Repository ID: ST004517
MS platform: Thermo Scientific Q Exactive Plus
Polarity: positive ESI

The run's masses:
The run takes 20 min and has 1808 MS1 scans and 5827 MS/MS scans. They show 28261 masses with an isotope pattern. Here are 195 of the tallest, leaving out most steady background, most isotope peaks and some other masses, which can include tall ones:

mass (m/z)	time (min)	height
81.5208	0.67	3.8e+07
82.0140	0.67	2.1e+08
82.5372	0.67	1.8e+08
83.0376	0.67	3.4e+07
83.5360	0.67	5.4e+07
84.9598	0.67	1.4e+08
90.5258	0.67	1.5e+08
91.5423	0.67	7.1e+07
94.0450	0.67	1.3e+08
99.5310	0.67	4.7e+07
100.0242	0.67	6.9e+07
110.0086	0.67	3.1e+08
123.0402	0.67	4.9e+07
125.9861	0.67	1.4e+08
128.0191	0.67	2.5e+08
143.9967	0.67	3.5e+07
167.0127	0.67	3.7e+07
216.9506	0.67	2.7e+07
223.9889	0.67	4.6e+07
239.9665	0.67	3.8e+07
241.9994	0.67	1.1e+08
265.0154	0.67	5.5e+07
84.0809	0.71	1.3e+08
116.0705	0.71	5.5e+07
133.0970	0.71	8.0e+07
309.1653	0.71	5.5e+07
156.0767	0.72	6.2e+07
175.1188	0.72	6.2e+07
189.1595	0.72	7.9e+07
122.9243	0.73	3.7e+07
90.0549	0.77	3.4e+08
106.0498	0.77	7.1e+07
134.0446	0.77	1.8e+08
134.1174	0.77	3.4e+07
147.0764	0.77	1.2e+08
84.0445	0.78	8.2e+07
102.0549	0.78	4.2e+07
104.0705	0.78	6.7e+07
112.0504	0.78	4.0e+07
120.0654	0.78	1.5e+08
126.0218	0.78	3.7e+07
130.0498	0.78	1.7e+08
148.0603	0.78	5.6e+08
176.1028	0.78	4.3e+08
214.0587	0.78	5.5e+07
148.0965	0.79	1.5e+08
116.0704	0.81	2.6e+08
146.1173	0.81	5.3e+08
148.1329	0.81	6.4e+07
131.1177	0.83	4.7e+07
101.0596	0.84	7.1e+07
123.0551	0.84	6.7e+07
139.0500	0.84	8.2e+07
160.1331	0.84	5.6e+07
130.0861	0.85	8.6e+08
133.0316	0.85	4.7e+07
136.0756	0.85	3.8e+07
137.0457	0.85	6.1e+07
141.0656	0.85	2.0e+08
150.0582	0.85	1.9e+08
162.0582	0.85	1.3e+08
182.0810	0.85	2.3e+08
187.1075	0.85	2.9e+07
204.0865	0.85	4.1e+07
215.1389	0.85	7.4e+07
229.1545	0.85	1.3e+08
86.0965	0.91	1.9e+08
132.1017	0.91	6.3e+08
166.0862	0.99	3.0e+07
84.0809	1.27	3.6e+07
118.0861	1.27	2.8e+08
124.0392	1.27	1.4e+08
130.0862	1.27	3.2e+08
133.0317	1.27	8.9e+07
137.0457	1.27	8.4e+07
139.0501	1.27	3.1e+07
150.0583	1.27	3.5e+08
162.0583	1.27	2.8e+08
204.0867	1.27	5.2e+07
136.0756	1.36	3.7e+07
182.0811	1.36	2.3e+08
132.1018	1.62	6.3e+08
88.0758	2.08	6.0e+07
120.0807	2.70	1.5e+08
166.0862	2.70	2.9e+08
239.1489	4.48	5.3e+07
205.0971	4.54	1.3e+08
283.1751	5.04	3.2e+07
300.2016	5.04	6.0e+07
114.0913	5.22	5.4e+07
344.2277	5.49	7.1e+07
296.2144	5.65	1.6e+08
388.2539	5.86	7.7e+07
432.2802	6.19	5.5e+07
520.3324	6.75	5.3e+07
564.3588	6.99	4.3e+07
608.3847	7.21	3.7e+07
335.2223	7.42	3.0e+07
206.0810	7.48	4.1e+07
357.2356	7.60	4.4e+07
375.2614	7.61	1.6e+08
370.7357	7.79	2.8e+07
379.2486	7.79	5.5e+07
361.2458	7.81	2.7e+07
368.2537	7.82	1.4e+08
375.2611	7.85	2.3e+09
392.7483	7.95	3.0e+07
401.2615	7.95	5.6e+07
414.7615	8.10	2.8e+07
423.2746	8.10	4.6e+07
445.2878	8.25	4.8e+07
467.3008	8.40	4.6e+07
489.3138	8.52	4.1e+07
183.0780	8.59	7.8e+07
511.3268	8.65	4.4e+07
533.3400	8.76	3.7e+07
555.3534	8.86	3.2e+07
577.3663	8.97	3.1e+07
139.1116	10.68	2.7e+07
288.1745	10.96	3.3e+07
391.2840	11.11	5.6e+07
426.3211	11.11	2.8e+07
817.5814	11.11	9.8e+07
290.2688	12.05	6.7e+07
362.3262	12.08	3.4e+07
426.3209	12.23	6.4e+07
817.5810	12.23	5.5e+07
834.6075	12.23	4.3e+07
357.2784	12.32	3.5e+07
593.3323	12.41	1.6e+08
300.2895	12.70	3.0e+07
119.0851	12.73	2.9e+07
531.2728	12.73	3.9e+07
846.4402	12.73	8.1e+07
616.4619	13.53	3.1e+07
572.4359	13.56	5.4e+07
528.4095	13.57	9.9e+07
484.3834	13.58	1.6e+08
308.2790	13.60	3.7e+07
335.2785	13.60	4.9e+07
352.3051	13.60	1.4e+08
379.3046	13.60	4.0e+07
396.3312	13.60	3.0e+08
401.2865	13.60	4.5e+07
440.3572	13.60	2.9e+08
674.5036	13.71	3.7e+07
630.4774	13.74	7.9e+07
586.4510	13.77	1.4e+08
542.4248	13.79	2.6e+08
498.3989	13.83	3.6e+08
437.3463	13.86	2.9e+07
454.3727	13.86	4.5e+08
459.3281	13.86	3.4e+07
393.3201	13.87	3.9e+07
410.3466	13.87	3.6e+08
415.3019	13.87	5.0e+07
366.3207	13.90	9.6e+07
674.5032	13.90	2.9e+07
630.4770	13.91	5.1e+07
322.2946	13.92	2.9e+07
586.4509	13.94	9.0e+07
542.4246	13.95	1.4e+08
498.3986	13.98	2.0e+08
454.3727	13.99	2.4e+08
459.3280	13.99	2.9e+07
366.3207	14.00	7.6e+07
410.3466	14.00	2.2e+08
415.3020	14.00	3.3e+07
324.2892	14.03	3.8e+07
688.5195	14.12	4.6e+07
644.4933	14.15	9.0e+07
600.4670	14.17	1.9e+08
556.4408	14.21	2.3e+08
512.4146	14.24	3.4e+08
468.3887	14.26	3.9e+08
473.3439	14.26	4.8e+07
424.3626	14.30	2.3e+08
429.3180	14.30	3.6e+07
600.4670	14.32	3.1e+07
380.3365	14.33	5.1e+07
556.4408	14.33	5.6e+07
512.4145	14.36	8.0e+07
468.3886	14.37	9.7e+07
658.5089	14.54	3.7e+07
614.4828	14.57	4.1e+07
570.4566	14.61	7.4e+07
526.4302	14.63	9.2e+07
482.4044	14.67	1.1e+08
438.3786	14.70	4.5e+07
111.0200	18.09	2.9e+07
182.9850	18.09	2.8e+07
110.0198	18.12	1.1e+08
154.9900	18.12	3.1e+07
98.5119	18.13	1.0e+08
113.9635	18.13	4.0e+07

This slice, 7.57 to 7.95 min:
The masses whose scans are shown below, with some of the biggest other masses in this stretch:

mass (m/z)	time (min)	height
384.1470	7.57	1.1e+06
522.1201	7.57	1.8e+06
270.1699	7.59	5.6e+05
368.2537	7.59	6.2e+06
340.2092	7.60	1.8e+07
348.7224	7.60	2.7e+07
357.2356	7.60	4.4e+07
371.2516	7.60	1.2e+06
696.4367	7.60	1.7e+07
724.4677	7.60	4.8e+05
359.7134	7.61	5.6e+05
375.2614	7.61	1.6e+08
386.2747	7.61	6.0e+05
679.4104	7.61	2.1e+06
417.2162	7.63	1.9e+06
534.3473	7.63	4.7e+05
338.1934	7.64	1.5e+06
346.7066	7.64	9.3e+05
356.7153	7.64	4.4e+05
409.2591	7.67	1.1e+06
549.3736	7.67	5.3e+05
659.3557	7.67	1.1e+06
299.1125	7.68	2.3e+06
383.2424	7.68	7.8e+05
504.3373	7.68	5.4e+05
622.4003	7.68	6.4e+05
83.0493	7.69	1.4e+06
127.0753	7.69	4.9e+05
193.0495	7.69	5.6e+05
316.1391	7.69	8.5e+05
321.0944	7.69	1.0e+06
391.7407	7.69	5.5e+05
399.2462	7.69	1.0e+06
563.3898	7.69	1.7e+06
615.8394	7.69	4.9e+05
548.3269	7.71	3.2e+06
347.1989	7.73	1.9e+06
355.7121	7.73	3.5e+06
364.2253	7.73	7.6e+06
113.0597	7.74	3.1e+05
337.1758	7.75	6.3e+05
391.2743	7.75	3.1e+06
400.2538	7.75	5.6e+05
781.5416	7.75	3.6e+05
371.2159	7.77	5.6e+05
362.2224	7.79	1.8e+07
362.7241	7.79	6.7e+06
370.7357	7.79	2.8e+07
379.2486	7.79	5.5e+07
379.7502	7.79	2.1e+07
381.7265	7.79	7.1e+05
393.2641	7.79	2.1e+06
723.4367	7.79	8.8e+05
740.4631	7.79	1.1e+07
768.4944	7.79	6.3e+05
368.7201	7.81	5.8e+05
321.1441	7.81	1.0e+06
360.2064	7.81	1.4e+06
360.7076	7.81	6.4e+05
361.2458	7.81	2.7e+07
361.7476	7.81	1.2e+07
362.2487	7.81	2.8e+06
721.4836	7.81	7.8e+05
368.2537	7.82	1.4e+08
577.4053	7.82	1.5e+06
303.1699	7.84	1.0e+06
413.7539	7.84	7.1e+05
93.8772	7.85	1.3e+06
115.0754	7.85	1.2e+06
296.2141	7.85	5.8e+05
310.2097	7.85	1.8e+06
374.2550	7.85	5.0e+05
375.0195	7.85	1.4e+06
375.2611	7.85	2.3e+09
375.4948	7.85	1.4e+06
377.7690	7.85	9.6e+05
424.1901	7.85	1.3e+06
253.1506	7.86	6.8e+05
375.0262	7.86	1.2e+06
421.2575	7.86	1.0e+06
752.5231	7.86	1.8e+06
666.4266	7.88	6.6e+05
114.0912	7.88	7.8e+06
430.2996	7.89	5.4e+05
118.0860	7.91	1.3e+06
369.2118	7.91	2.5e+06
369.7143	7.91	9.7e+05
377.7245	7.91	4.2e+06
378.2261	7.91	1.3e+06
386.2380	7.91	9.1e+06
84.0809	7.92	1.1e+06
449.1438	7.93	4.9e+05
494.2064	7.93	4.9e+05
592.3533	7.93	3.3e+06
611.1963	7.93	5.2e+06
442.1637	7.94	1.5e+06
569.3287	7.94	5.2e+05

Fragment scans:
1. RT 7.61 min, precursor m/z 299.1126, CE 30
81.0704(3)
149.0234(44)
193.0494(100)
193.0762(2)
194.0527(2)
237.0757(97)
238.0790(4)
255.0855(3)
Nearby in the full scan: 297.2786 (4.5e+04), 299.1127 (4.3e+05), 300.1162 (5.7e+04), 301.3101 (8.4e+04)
Tentatively O=C(OCCO)c1ccc(C(=O)OCCOCCO)cc1 (C14H18O7, [M+H]+). (p = 0.67). Class: Benzene and substituted derivatives.
Annotated peaks: 237.0757: C12H13O5+ loss of C2H6O2; 193.0494: C10H9O4+; 149.0234: C8H5O3+
Structure candidates for C14H18O7 [M+H]+, most likely first: O=C(OCCO)c1ccc(C(=O)OCCOCCO)cc1 (0.67); not listed (0.33)

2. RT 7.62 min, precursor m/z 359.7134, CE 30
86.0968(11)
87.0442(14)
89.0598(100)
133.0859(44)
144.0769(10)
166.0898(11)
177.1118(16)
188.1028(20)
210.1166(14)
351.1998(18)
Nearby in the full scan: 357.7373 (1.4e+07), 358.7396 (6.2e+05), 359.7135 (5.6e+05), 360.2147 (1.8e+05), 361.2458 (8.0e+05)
Fragments with one fitting formula: 144.0769 C5H10N3O2+, 89.0598 C4H9O2+, 87.0442 C4H7O2+, 86.0968 C5H12N+. Possible markers: 89.0598 (polyethylene glycol unit). No confident formula. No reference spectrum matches.

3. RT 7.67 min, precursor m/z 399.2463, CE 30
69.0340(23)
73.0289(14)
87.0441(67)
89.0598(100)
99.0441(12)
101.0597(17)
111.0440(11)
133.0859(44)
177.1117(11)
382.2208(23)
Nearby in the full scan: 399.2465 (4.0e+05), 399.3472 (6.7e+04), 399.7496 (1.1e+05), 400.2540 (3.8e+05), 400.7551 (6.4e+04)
Losses from the precursor: NH3 to 382.2208. Fragments with one fitting formula: 111.0440 C6H7O2+, 101.0597 C5H9O2+, 99.0441 C5H7O2+, 89.0598 C4H9O2+, 87.0441 C4H7O2+, 73.0289 C3H5O2+, 69.0340 C4H5O+. Possible markers: 89.0598 (polyethylene glycol unit). Ranked ion formulas (unconfirmed): C18H36N2NaO6+, score 0.24. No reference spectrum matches.

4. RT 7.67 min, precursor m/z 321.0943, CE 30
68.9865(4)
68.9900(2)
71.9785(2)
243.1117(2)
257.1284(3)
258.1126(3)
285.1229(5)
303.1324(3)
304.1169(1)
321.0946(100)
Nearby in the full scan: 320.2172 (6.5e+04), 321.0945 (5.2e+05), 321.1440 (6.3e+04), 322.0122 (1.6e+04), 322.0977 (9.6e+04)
Appears at about the same time as scan 1, and together they fit one molecule, C14H18O7, as [M+H]+ there and [M+Na]+ here. That would make the ion C14H18NaO7+.

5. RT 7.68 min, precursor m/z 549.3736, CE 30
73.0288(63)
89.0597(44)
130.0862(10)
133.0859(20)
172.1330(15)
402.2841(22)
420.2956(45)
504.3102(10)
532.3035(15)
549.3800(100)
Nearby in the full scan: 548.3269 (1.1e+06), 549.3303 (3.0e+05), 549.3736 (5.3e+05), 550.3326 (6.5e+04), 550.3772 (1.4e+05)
Ranked ion formulas (unconfirmed): C27H53N2O9+, score 0.73. If right, neutral C27H52N2O9, [M+H]+. Under C27H53N2O9+: fragments: 420.2956 C21H42NO7+, 402.2841 C21H40NO6+, 172.1330 C9H18NO2+, 130.0862 C6H12NO2+, 89.0597 C4H9O2+, 73.0288 C3H5O2+. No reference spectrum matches.

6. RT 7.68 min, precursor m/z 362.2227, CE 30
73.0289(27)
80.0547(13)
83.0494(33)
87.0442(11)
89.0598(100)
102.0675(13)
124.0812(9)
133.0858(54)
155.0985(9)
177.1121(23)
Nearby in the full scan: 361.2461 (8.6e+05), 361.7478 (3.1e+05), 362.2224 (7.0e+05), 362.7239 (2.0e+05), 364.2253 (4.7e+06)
Fragments with one fitting formula: 89.0598 C4H9O2+, 87.0442 C4H7O2+, 83.0494 C5H7O+, 73.0289 C3H5O2+. Possible markers: 89.0598 (polyethylene glycol unit). No confident formula. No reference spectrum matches.

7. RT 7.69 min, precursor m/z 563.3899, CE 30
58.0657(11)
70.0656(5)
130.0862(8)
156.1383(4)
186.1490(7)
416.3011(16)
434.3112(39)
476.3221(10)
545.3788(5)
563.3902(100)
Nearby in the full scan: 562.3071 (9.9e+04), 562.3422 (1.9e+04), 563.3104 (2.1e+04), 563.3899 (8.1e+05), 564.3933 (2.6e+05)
Losses from the precursor: H2O to 545.3788. Ranked ion formulas (unconfirmed): C28H55N2O9+, score 0.83. If right, neutral C28H54N2O9, [M+H]+. Under C28H55N2O9+: assigned ions: 545.3788 C28H53N2O8+, 476.3221 C24H46NO8+, 434.3112 C22H44NO7+, 416.3011 C22H42NO6+, 186.1490 C10H20NO2+, 156.1383 C9H18NO+, 130.0862 C6H12NO2+, 70.0656 C4H8N+, 58.0657 C3H8N+. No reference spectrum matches.

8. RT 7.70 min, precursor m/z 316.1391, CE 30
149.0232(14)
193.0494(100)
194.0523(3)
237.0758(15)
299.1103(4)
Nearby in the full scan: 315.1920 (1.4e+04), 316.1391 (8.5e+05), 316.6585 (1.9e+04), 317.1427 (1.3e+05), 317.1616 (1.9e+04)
Appears at about the same time as scan 1, and the two masses fit one molecule, C14H18O7, as [M+H]+ there and [M+NH4]+ here. That would make the ion C14H22NO7+.

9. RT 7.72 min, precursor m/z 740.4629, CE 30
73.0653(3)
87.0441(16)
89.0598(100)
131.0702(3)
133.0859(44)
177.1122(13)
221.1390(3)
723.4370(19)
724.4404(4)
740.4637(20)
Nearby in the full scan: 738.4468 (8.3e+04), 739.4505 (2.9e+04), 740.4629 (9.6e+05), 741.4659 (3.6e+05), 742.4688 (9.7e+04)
[M+NH4]+ of C32H66O17, probably HO-PEG16-OH, OCCOCCOCCOCCOCCOCCOCCOCCOCCOCCOCCOCCOCCOCCOCCOCCO. (p = 0.83).
Annotated peaks: 740.4637: C32H70NO17+ precursor; 723.4370: C32H67O17+ loss of NH3; 177.1122: C8H17O4+; 89.0598: C4H9O2+; 87.0441: C4H7O2+
Structure candidates for C32H66O17 [M+NH4]+, most likely first: HO-PEG16-OH, OCCOCCOCCOCCOCCOCCOCCOCCOCCOCCOCCOCCOCCOCCOCCOCCO (0.83); not listed (0.17)

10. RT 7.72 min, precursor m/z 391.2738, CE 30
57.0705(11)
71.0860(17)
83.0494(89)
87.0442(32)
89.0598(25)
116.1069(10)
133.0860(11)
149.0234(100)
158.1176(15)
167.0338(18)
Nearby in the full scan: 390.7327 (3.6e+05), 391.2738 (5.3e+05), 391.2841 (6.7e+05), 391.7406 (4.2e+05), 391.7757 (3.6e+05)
Fragments with one fitting formula: 158.1176 C8H16NO2+, 116.1069 C6H14NO+, 89.0598 C4H9O2+, 87.0442 C4H7O2+, 83.0494 C5H7O+, 71.0860 C5H11+, 57.0705 C4H9+. Possible markers: 89.0598 (polyethylene glycol unit). No confident formula. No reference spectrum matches. The spectrum may be mixed.

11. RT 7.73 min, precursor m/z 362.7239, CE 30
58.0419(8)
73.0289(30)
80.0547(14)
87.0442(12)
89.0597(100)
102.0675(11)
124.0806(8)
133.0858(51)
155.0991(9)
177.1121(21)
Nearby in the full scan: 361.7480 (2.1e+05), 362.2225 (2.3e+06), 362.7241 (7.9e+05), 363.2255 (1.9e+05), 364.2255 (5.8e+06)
Fragments with one fitting formula: 89.0597 C4H9O2+, 87.0442 C4H7O2+, 73.0289 C3H5O2+. Possible markers: 89.0597 (polyethylene glycol unit). No confident formula. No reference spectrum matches. The spectrum may be mixed.

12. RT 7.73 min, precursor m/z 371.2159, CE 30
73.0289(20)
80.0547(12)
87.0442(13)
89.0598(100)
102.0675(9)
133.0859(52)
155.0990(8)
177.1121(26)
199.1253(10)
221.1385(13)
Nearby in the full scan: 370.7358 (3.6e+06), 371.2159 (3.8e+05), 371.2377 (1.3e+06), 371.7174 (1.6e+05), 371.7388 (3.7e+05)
Fragments with one fitting formula: 89.0598 C4H9O2+, 87.0442 C4H7O2+, 73.0289 C3H5O2+. Possible markers: 89.0598 (polyethylene glycol unit). No confident formula. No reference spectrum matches. The spectrum may be mixed.

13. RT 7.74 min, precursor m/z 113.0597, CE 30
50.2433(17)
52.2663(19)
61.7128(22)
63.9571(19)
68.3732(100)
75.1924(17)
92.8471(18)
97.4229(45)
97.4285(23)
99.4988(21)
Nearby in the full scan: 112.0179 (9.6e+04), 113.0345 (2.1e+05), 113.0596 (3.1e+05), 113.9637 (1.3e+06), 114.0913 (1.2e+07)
Ion formula C6H9O2+; adduct and structure open. A better scan would help confirm this. Much of the strong signal is not assigned to this ion. The spectrum may be mixed.

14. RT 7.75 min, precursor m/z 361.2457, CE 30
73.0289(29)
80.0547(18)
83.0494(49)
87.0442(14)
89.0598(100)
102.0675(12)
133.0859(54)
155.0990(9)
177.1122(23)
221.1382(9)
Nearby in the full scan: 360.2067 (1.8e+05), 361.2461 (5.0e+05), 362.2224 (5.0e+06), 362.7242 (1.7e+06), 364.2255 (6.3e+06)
Likely multiply charged ion. Another ion of the same compound would help confirm this. (p = 0.90)

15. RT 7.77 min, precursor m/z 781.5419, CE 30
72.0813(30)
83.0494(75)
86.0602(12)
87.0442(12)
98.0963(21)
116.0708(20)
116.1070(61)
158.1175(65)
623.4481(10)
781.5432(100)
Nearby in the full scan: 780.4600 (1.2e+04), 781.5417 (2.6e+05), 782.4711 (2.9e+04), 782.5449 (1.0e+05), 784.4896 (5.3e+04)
Fragments with one fitting formula: 158.1175 C8H16NO2+, 116.1070 C6H14NO+, 116.0708 C5H10NO2+, 98.0963 C6H12N+, 87.0442 C4H7O2+, 86.0602 C4H8NO+, 83.0494 C5H7O+, 72.0813 C4H10N+. No confident formula. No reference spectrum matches.

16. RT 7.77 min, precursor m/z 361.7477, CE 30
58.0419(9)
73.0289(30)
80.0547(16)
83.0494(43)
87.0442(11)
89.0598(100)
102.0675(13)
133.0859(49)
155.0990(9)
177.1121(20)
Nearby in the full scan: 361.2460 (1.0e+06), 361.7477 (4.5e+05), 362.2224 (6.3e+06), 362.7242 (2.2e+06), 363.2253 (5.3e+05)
Fragments with one fitting formula: 89.0598 C4H9O2+, 87.0442 C4H7O2+, 83.0494 C5H7O+, 73.0289 C3H5O2+. Possible markers: 89.0598 (polyethylene glycol unit). No confident formula. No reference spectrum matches. The spectrum may be mixed.

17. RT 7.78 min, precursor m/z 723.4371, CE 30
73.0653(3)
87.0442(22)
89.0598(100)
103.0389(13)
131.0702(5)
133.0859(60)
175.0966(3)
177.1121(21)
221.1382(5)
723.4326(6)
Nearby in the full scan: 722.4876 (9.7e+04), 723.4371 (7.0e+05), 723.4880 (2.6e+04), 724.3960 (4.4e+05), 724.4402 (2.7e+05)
Appears at about the same time as scan 9, and together they fit one molecule, C32H66O17, as [M+NH4]+ there and [M+H]+ here. C32H66O17, seen as [M+H]+; assigned to HO-PEG16-OH, OCCOCCOCCOCCOCCOCCOCCOCCOCCOCCOCCOCCOCCOCCOCCOCCO. (p = 0.94). Class: Organooxygen compounds.
Annotated peaks: 723.4326: C32H67O17+ precursor; 221.1382: C10H21O5+; 177.1121: C8H17O4+; 131.0702: C6H11O3+; 103.0389: C4H7O3+; 89.0598: C4H9O2+; 87.0442: C4H7O2+
Structure candidates for C32H66O17 [M+H]+, most likely first: HO-PEG16-OH, OCCOCCOCCOCCOCCOCCOCCOCCOCCOCCOCCOCCOCCOCCOCCOCCO (0.94); not listed (0.06)

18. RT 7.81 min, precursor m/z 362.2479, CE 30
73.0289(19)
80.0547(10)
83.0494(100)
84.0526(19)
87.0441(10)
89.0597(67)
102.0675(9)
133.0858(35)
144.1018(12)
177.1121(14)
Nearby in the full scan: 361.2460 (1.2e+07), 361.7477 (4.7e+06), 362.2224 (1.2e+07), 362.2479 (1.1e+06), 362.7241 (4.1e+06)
Fragments with one fitting formula: 144.1018 C7H14NO2+, 89.0597 C4H9O2+, 87.0441 C4H7O2+, 83.0494 C5H7O+, 73.0289 C3H5O2+. Possible markers: 89.0597 (polyethylene glycol unit). No confident formula. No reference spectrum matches. The spectrum may be mixed.

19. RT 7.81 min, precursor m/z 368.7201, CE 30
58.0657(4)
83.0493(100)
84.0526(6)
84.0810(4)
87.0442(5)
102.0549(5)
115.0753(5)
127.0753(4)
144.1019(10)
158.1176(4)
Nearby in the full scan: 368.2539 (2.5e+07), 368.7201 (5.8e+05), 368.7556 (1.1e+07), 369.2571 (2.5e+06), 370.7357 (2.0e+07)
Fragments with one fitting formula: 144.1019 C7H14NO2+, 115.0753 C6H11O2+, 83.0493 C5H7O+. No confident formula. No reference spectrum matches. The spectrum may be mixed.

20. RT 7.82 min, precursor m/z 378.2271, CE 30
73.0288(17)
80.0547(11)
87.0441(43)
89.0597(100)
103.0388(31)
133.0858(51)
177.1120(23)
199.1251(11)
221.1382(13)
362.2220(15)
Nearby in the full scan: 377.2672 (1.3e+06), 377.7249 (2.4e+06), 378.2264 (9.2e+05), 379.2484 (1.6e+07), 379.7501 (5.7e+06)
Ranked ion formulas (unconfirmed): C21H32NO5+, score 0.68. Under C21H32NO5+: fragments: 103.0388 C4H7O3+, 87.0441 C4H7O2+, 73.0288 C3H5O2+. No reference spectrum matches. The spectrum may be mixed.

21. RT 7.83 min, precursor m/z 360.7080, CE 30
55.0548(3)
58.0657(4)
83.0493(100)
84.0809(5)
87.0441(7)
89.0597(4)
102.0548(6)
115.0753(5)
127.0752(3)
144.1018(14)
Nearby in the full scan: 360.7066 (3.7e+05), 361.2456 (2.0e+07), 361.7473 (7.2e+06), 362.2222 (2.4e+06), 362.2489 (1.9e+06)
Fragments with one fitting formula: 144.1018 C7H14NO2+, 115.0753 C6H11O2+, 102.0548 C4H8NO2+, 87.0441 C4H7O2+, 83.0493 C5H7O+. No confident formula. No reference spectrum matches. The spectrum may be mixed.

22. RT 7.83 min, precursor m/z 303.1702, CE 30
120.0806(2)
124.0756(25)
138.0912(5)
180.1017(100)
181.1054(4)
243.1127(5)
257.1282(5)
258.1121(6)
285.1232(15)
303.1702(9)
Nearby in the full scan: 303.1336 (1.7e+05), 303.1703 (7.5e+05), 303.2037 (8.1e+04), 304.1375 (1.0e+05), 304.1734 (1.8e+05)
Tentative composition C17H23N2O3+. (p = 0.75).
Annotated peaks: 303.1702: C17H23N2O3+ precursor; 258.1121: C15H16NO3+ loss of C2H7N; 257.1282: C15H17N2O2+ loss of C2H6O; 243.1127: C14H15N2O2+ loss of C3H8O; 180.1017: C10H14NO2+; 138.0912: C8H12NO+; 124.0756: C7H10NO+

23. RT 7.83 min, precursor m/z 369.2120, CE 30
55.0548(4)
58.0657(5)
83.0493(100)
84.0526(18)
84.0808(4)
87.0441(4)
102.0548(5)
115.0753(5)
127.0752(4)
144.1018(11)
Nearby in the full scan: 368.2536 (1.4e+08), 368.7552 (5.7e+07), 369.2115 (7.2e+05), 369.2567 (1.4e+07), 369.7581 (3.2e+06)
Tentative composition C16H33O9+. Another ion of the same compound would help confirm this. (p = 0.64) The spectrum may be mixed.
Annotated peaks: 115.0753: C6H11O2+; 83.0493: C5H7O+

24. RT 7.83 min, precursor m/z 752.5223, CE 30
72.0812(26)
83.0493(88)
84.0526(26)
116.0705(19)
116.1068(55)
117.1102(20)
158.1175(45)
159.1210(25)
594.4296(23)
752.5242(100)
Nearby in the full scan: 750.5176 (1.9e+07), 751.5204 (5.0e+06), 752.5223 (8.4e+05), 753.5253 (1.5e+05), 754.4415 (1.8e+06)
Fragments with one fitting formula: 158.1175 C8H16NO2+, 116.1068 C6H14NO+, 116.0705 C5H10NO2+, 83.0493 C5H7O+, 72.0812 C4H10N+. No confident formula. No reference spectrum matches.

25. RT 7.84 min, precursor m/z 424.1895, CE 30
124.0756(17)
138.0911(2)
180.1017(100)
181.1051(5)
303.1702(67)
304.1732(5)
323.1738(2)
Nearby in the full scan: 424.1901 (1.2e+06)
Ranked ion formulas (unconfirmed): C20H30N3O5S+, score 0.54. If right, neutral C20H29N3O5S, [M+H]+. Under C20H30N3O5S+: assigned ions: 303.1702 C17H23N2O3+, 180.1017 C10H14NO2+, 124.0756 C7H10NO+. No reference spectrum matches.

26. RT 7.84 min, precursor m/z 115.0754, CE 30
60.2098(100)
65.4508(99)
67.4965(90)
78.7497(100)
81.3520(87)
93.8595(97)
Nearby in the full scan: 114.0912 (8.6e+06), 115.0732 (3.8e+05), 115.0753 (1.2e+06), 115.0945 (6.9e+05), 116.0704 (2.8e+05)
Tentative composition C6H11O2+. Another ion of the same compound would help confirm this. Much of the strong signal is not assigned to this ion.

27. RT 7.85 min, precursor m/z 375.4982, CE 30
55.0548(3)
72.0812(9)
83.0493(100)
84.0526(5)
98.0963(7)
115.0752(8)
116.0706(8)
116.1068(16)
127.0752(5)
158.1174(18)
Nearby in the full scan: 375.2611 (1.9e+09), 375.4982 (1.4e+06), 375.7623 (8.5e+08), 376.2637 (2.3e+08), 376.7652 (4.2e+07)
Fragments with one fitting formula: 158.1174 C8H16NO2+, 116.1068 C6H14NO+, 116.0706 C5H10NO2+, 115.0752 C6H11O2+, 98.0963 C6H12N+, 83.0493 C5H7O+, 72.0812 C4H10N+. No confident formula. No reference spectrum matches. The spectrum may be mixed.

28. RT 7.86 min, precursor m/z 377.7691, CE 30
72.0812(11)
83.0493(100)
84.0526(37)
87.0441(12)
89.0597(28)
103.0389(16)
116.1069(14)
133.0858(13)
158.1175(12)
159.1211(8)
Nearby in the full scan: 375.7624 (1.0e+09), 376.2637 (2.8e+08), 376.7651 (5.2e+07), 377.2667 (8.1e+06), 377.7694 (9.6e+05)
Fragments with one fitting formula: 158.1175 C8H16NO2+, 116.1069 C6H14NO+, 103.0389 C4H7O3+, 89.0597 C4H9O2+, 87.0441 C4H7O2+, 83.0493 C5H7O+, 72.0812 C4H10N+. Possible markers: 89.0597 (polyethylene glycol unit). No confident formula. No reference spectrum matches. The spectrum may be mixed.

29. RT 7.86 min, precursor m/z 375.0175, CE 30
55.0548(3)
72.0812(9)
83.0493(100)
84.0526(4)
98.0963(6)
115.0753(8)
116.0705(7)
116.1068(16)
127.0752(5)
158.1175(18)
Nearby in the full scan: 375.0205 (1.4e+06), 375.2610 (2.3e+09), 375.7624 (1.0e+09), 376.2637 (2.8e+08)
Fragments with one fitting formula: 158.1175 C8H16NO2+, 116.1068 C6H14NO+, 116.0705 C5H10NO2+, 115.0753 C6H11O2+, 98.0963 C6H12N+, 83.0493 C5H7O+, 72.0812 C4H10N+. No confident formula. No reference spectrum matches. The spectrum may be mixed.

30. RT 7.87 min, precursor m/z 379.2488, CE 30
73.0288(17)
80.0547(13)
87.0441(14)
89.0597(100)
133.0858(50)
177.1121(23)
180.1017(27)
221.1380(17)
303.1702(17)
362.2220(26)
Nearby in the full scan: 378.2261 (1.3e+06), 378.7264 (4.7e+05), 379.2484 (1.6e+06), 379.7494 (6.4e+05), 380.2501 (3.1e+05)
Likely multiply charged ion. Another ion of the same compound would help confirm this. (p = 0.90)

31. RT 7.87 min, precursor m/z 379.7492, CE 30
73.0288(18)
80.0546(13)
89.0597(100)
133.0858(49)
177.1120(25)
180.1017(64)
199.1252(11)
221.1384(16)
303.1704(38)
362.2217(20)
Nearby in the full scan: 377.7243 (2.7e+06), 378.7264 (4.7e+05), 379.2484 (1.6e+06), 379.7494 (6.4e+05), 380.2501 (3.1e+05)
Fragments with one fitting formula: 89.0597 C4H9O2+, 73.0288 C3H5O2+. Possible markers: 89.0597 (polyethylene glycol unit). No confident formula. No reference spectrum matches. The spectrum may be mixed.

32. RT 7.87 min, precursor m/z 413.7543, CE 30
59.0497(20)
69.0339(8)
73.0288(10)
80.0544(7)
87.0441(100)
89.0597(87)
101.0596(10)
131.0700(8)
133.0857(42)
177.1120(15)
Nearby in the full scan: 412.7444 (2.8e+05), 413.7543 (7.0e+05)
Fragments with one fitting formula: 131.0700 C6H11O3+, 101.0596 C5H9O2+, 89.0597 C4H9O2+, 87.0441 C4H7O2+, 73.0288 C3H5O2+, 69.0339 C4H5O+, 59.0497 C3H7O+. Possible markers: 89.0597 (polyethylene glycol unit). No confident formula. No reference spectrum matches.

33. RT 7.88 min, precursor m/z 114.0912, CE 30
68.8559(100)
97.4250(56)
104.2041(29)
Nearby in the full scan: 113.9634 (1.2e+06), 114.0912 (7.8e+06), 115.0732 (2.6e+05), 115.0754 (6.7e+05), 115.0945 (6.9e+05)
Tentative composition C6H12NO+. A better scan would help confirm this. Much of the strong signal is not assigned to this ion.

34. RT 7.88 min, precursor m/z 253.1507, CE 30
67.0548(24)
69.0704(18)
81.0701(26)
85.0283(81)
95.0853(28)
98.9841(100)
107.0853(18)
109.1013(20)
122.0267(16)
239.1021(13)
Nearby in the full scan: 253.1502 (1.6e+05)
Fragments with one fitting formula: 109.1013 C8H13+, 95.0853 C7H11+, 85.0283 C4H5O2+, 81.0701 C6H9+. No confident formula. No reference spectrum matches.

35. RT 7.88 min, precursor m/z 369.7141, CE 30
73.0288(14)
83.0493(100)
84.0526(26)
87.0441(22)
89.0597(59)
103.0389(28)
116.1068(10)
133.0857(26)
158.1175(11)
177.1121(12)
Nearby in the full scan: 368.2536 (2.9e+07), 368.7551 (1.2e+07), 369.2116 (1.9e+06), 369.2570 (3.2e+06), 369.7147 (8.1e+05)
Fragments with one fitting formula: 158.1175 C8H16NO2+, 116.1068 C6H14NO+, 103.0389 C4H7O3+, 89.0597 C4H9O2+, 87.0441 C4H7O2+, 83.0493 C5H7O+, 73.0288 C3H5O2+. Possible markers: 89.0597 (polyethylene glycol unit). No confident formula. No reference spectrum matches. The spectrum may be mixed.

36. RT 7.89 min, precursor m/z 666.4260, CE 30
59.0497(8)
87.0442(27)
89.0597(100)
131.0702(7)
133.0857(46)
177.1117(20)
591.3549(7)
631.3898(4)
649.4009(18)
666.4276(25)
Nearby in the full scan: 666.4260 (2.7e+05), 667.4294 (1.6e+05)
Ion C29H64NO15+, likely [M+NH4]+ of C29H60O15; structure open. (p = 0.81). Class: Organooxygen compounds.
Annotated peaks: 666.4276: C29H64NO15+ precursor; 649.4009: C29H61O15+ loss of NH3; 631.3898: C29H59O14+ loss of H2O + NH3; 177.1117: C8H17O4+; 131.0702: C6H11O3+; 89.0597: C4H9O2+; 87.0442: C4H7O2+; 59.0497: C3H7O+
Structure candidates for C29H60O15 [M+NH4]+, most likely first: COCCOCCOCCOCCOCCOCCOCCOCCOCCOCCOCCOCCOCCOCCO (0.16); OCCOCCOCCOCCOCCOCCOCCCOCCOCCOCCOCCOCCOCCOCCO (in silico) (0.06); not listed (0.78)

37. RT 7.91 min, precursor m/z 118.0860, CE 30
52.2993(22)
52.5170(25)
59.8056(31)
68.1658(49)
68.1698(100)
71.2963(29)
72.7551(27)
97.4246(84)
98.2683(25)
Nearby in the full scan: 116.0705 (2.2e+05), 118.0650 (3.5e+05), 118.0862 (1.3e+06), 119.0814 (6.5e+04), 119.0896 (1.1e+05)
Tentative composition C5H12NO2+. A better scan would help confirm this. Much of the strong signal is not assigned to this ion.

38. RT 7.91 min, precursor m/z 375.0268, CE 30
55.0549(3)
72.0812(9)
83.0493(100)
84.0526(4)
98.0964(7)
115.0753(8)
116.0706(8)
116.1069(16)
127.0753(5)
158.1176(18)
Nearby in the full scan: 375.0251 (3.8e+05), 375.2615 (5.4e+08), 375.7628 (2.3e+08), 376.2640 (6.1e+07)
Fragments with one fitting formula: 158.1176 C8H16NO2+, 116.1069 C6H14NO+, 116.0706 C5H10NO2+, 115.0753 C6H11O2+, 98.0964 C6H12N+, 83.0493 C5H7O+, 72.0812 C4H10N+. No confident formula. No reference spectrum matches. The spectrum may be mixed.

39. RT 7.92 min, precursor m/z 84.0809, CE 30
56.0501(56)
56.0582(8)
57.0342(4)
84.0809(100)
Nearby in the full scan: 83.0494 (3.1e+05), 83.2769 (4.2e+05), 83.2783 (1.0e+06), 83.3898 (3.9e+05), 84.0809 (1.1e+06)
Ion C5H10N+, likely [M+H]+ of C5H9N; structure open. (p = 0.77) The spectrum may be mixed.
Annotated peaks: 84.0809: C5H10N+ precursor; 56.0501: C3H6N+ loss of C2H4
Structure candidates for C5H9N [M+H]+, most likely first: Pentanenitrile, CCCCC#N (0.33); 2-Methylbutyronitrile, CCC(C)C#N (0.07); not listed (0.60)

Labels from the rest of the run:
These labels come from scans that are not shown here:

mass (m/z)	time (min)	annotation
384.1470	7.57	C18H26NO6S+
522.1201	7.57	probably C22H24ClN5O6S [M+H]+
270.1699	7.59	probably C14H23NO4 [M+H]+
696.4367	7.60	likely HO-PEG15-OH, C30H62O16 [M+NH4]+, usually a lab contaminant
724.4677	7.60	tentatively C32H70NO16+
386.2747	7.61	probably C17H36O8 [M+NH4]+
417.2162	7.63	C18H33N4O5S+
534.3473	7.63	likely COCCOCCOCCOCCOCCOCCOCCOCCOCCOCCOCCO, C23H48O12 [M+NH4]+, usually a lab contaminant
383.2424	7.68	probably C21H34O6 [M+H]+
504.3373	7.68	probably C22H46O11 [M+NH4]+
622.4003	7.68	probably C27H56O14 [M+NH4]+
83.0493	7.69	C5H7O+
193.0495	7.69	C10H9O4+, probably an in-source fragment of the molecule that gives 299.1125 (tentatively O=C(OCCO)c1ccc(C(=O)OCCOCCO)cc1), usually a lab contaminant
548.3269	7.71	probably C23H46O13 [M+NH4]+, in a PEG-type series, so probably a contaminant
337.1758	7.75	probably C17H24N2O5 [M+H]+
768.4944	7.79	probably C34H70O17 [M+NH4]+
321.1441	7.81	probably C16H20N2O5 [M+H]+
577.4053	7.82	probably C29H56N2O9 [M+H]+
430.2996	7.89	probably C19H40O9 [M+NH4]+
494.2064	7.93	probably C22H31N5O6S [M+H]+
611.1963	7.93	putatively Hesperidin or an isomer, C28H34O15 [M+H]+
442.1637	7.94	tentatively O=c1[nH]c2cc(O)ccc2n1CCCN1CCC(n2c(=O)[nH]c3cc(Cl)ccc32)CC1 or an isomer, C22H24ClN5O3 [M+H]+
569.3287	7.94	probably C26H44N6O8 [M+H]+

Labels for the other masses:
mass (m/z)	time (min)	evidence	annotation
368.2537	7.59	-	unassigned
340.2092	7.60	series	probably an ethoxylated polymer, in a series 44.026 Da apart in neutral mass
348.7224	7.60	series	probably an ethoxylated polymer, in a series 44.026 Da apart in neutral mass
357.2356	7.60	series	probably an ethoxylated polymer, in a series 44.026 Da apart in neutral mass
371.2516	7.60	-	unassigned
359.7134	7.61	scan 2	unassigned
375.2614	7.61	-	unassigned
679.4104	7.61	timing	probably [M+H]+ of the molecule that gives 696.4367 (likely HO-PEG15-OH), usually a lab contaminant
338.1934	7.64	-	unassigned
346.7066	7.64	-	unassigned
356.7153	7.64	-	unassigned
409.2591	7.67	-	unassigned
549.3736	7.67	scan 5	unassigned
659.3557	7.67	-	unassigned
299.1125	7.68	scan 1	tentatively O=C(OCCO)c1ccc(C(=O)OCCOCCO)cc1, C14H18O7 [M+H]+, usually a lab contaminant
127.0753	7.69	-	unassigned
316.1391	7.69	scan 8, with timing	probably [M+NH4]+ of the molecule that gives 299.1125 (tentatively O=C(OCCO)c1ccc(C(=O)OCCOCCO)cc1), usually a lab contaminant
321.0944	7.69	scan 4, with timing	probably [M+Na]+ of the molecule that gives 299.1125 (tentatively O=C(OCCO)c1ccc(C(=O)OCCOCCO)cc1), usually a lab contaminant
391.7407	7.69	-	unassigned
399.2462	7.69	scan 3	unassigned
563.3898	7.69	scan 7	unassigned
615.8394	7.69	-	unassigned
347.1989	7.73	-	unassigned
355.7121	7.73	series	probably an ethoxylated polymer, in a series 44.026 Da apart in neutral mass
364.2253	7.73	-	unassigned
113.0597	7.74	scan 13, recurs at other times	probably C6H9O2+ (the spectrum may be mixed) (perhaps background, or a peak's tail)
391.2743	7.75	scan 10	unassigned
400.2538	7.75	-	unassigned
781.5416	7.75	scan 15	unassigned
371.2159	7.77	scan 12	unassigned
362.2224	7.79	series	probably an ethoxylated polymer, in a series 44.026 Da apart in neutral mass
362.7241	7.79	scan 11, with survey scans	probably an isotope peak of 362.2224
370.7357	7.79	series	probably an ethoxylated polymer, in a series 44.026 Da apart in neutral mass
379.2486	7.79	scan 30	probably a multiply charged ion, in a PEG-type series, so probably a contaminant
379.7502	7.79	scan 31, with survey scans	probably an isotope peak of 379.2486
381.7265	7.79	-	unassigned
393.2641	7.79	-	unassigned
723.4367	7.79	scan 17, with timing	probably [M+H]+ of the molecule that gives 740.4631 (likely HO-PEG16-OH), usually a lab contaminant
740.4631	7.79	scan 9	likely HO-PEG16-OH, C32H66O17 [M+NH4]+, usually a lab contaminant
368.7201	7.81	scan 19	unassigned
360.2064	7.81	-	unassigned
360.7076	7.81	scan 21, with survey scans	probably an isotope peak of 360.2064
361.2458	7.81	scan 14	probably a multiply charged ion
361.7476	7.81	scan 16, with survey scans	probably an isotope peak of 361.2458
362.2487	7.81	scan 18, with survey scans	probably an isotope peak of 361.2458
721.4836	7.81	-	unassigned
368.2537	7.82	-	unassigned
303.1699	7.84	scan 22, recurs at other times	tentatively C17H23N2O3+ (perhaps background, or a peak's tail)
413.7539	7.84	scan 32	unassigned
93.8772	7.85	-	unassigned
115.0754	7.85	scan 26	tentatively C6H11O2+ (the spectrum may be mixed)
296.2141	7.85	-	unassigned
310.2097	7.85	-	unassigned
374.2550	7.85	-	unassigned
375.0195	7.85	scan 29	unassigned
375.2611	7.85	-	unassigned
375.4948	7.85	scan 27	unassigned
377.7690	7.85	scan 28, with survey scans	probably an isotope peak of 375.2611
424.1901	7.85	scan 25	unassigned
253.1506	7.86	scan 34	unassigned
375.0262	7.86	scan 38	unassigned
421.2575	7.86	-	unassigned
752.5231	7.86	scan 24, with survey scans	probably an isotope peak of 749.5142
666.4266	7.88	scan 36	probably C29H60O15 [M+NH4]+
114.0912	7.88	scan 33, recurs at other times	tentatively C6H12NO+ (the spectrum may be mixed) (perhaps background, or a peak's tail)
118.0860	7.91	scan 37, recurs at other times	tentatively C5H12NO2+ (the spectrum may be mixed) (perhaps background, or a peak's tail)
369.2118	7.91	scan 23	tentatively C16H33O9+ (the spectrum may be mixed), in a PEG-type series, so probably a contaminant
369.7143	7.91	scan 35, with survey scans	probably an isotope peak of 369.2118
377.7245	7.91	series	probably an ethoxylated polymer, in a series 44.026 Da apart in neutral mass
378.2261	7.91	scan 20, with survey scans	probably an isotope peak of 377.7245
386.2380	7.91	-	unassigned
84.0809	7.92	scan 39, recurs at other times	probably C5H9N [M+H]+ (the spectrum may be mixed) (perhaps background, or a peak's tail)
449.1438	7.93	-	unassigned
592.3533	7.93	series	probably an ethoxylated polymer, in a series 44.026 Da apart in neutral mass

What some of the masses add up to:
- At 7.60 min, 2 masses probably come from one molecule, likely HO-PEG15-OH (C30H62O16), usually a lab contaminant: 696.4367 [M+NH4]+ and 679.4104 [M+H]+.
- At 7.68 min, 4 masses probably come from one molecule, tentatively O=C(OCCO)c1ccc(C(=O)OCCOCCO)cc1 (C14H18O7), usually a lab contaminant: 299.1125 [M+H]+, 321.0944 [M+Na]+, 316.1391 [M+NH4]+ and 193.0495 fragment.
- At 7.79 min, 2 masses probably come from one molecule, likely HO-PEG16-OH (C32H66O17), usually a lab contaminant: 740.4631 [M+NH4]+ and 723.4367 [M+H]+.